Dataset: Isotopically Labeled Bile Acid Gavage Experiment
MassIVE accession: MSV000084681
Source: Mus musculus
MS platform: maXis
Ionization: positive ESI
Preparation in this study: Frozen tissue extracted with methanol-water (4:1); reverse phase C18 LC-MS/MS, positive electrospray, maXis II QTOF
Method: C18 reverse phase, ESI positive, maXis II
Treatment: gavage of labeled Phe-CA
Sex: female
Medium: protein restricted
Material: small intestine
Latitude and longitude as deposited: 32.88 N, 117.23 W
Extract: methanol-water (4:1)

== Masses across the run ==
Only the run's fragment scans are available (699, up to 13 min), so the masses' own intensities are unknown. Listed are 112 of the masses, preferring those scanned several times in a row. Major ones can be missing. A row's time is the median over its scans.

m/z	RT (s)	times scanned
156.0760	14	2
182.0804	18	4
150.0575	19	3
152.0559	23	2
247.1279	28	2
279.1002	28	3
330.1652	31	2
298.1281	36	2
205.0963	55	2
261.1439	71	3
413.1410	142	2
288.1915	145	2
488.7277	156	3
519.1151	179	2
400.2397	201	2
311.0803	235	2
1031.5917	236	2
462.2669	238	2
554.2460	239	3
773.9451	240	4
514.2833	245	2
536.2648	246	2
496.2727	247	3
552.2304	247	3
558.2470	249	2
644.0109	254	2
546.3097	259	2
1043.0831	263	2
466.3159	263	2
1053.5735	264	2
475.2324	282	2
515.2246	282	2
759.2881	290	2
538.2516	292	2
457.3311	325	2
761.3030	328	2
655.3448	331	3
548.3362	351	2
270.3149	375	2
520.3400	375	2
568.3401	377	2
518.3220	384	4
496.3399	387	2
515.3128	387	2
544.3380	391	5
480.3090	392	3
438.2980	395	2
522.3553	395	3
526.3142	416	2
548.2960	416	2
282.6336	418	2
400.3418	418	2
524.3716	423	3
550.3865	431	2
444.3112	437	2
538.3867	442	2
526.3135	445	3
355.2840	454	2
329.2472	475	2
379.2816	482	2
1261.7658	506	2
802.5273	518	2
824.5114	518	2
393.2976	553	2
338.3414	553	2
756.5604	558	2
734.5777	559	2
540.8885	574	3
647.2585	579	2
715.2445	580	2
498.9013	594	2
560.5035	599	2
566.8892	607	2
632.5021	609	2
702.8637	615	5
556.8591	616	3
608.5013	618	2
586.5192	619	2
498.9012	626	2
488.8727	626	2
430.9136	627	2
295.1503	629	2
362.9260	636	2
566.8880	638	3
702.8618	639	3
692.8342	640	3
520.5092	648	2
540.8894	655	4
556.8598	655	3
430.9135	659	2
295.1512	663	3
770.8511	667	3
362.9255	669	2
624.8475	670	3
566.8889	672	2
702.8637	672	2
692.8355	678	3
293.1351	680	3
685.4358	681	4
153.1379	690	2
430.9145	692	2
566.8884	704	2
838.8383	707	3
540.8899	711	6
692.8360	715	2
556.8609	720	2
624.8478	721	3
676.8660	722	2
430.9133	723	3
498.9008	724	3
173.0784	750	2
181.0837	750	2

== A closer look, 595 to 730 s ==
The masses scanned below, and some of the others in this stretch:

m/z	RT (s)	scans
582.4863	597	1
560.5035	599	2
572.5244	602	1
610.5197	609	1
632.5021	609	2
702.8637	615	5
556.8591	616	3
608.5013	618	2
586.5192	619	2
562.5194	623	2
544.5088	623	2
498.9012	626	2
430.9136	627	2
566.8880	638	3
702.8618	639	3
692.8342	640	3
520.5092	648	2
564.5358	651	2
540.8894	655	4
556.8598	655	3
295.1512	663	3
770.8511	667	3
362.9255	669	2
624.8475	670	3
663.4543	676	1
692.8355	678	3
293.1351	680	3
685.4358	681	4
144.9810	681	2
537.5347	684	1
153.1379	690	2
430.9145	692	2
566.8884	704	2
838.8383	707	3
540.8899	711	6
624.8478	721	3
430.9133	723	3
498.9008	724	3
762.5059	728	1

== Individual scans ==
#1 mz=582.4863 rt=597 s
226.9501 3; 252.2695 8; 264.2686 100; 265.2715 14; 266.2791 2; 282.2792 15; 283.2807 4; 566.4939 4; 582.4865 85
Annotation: Ion formula probably C38H64NO3+.

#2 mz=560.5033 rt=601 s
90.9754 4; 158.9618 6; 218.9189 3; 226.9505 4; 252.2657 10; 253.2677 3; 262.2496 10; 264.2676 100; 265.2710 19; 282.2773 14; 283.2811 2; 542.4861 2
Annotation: Candidate ion formulas, none certain: C36H66NO3+ 0.30.

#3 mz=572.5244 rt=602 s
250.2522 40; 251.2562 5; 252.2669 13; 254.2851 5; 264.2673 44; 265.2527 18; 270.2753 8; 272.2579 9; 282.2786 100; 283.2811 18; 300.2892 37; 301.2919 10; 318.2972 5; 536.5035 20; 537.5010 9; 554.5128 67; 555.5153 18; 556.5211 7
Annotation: Likely formula C34H69NO5 ([M+H]+, ion C34H70NO5+).
Peak formulas, by exact mass: 554.5128 = C34H68NO4+ (loss of H2O); 318.2972 = C18H40NO3+; 300.2892 = C18H38NO2+; 282.2786 = C18H36NO+; 272.2579 = C16H34NO2+; 264.2673 = C18H34N+; 252.2669 = C17H34N+; 250.2522 = C17H32N+

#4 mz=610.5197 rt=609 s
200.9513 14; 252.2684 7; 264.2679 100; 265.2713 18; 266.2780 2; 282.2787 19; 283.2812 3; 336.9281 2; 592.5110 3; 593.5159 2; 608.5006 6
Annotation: Candidate ion formulas, none certain: C40H68NO3+ 0.90. Top candidate: [M+H]+ of C40H67NO3. Assuming C40H68NO3+: fragments: 282.2787 C18H36NO+, 264.2679 C18H34N+.

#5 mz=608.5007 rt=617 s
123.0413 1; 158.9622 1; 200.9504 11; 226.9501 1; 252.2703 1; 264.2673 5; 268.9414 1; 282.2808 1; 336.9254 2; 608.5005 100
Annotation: Composition C38H67NNaO3+; not identified further. Another ion of the same compound would help confirm this.

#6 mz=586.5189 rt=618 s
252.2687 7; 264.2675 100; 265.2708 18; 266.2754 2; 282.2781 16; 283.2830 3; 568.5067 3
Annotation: Likely formula C38H67NO3 ([M+H]+, ion C38H68NO3+). Likely class: Sphingolipids.
Peak formulas, by exact mass: 282.2781 = C18H36NO+; 264.2675 = C18H34N+

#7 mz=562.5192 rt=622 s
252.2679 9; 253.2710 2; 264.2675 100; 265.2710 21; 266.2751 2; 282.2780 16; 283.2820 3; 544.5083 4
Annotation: Cer 18:1;O2/18:2, C36H67NO3, [M+H]+; ceramide by its class-specific fragments.
Peak formulas, by exact mass: 282.2780 = C18H36NO+; 264.2675 = C18H34N+; 252.2679 = C17H34N+

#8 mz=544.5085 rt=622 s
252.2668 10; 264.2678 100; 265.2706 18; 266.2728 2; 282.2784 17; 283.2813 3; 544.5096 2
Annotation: Elutes with scan 7, and together they fit one molecule, C36H67NO3, as [M+H]+ there and [M+H-H2O]+ here. The fragments point to ceramide: Cer 18:1;O2/18:2, C36H67NO3, [M+H-H2O]+.
Peak formulas, by exact mass: 544.5096 = C36H66NO2+ (precursor); 282.2784 = C18H36NO+; 264.2678 = C18H34N+; 252.2668 = C17H34N+

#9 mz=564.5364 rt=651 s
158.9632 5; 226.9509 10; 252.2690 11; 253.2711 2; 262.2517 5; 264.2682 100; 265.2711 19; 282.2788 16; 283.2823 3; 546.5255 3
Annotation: ceramide; Cer 18:1;O2/18:1; C36H69NO3; [M+H]+.
Peak formulas, by exact mass: 262.2517 = C18H32N+

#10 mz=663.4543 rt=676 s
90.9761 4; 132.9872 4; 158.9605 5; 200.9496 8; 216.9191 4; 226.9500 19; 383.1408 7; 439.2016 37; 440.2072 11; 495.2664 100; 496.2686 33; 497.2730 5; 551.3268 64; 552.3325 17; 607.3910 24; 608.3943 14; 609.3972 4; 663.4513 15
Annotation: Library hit: Tris(2,4-di-tert-butylphenyl)phosphate; C42H63O4P; [M+H]+; CC(C)(C)c1cc(C(C)(C)C)ccc1OP(=O)(Oc1ccc(C(C)(C)C)cc1C(C)(C)C)Oc1ccc(C(C)(C)C)cc1C(C)(C)C. (Organic acids and derivatives > Organic phosphoric acids and derivatives).
Peak formulas, by exact mass: 663.4513 = C42H64O4P+ (precursor); 608.3943 = C38H57O4P+•; 551.3268 = C34H48O4P+ (loss of C8H16); 439.2016 = C26H32O4P+

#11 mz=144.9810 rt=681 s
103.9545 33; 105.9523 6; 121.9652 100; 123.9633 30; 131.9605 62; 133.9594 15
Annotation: Likely inorganic or metal-containing ion.

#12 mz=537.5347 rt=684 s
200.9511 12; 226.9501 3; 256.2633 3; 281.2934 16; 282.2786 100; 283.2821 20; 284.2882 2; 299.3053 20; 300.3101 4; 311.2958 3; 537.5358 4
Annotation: Tentatively N-[2-(hexadecanoylamino)ethyl]hexadecanamide, CCCCCCCCCCCCCCCC(=O)NCCNC(=O)CCCCCCCCCCCCCCC or a related isomer (C34H68N2O2, [M+H]+). Likely class: Fatty Acyls. A better scan would help confirm this.
Peak formulas, by exact mass: 537.5358 = C34H69N2O2+ (precursor); 299.3053 = C18H39N2O+; 282.2786 = C18H36NO+; 281.2934 = C18H37N2+

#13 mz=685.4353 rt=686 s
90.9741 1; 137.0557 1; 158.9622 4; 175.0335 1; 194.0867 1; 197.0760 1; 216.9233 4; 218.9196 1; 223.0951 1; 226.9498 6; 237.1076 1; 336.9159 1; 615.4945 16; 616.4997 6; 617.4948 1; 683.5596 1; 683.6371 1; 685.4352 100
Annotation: Elutes with scan 10, and the two masses fit one molecule, C42H63O4P, as [M+H]+ there and [M+Na]+ here. That would make the ion C42H63NaO4P+.

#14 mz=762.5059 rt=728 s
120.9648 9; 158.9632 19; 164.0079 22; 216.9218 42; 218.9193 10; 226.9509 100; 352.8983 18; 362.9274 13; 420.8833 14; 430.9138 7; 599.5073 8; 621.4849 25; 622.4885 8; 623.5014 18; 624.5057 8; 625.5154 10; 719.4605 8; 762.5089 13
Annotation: Ion formula probably C41H74NNaO8P+. Some main peaks are unassigned, so the spectrum may be mixed.

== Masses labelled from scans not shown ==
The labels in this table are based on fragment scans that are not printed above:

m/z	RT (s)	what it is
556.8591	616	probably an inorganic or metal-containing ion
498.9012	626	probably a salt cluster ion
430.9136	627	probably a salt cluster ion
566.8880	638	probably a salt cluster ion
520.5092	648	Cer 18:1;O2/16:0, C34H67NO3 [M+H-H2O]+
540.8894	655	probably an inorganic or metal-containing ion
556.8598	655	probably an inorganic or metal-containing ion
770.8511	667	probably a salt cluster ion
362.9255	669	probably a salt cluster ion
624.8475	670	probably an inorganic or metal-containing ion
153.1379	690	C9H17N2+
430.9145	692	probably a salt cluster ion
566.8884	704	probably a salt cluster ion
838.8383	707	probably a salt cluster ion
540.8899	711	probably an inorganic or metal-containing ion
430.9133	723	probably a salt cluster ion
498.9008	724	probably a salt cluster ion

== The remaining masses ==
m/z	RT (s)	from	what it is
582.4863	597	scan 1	tentatively C38H64NO3+
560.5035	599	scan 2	unlabelled
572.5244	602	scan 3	probably C34H69NO5 [M+H]+
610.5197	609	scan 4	unlabelled
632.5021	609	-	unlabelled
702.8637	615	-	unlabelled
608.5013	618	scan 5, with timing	probably [M+Na]+ of the molecule that gives 586.5192 (C38H67NO3)
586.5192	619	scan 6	probably C38H67NO3 [M+H]+
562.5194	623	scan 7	Cer 18:1;O2/18:2, C36H67NO3 [M+H]+
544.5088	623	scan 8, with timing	probably [M+H-H2O]+ of the molecule that gives 562.5194 (Cer 18:1;O2/18:2)
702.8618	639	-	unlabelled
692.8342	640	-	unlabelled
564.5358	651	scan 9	Cer 18:1;O2/18:1, C36H69NO3 [M+H]+
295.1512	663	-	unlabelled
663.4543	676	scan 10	putatively Tris(2,4-di-tert-butylphenyl)phosphate, C42H63O4P [M+H]+, usually a lab contaminant
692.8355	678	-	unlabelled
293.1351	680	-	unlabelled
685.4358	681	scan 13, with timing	probably [M+Na]+ of the molecule that gives 663.4543 (putatively Tris(2,4-di-tert-butylphenyl)phosphate), usually a lab contaminant
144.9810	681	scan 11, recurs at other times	probably an inorganic or metal-containing ion (perhaps background, or a peak's tail)
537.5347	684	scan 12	tentatively N-[2-(hexadecanoylamino)ethyl]hexadecanamide or an isomer, C34H68N2O2 [M+H]+, usually a lab contaminant
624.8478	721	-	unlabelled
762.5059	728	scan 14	tentatively C41H74NNaO8P+ (the spectrum may be mixed)

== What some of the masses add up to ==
- At 619 s, 2 masses probably come from one molecule, C38H67NO3: 586.5192 [M+H]+ and 608.5013 [M+Na]+.
- At 623 s, 2 masses probably come from one molecule, Cer 18:1;O2/18:2 (C36H67NO3): 562.5194 [M+H]+ and 544.5088 [M+H-H2O]+.
- At 676 s, 2 masses probably come from one molecule, putatively Tris(2,4-di-tert-butylphenyl)phosphate (C42H63O4P), usually a lab contaminant: 663.4543 [M+H]+ and 685.4358 [M+Na]+.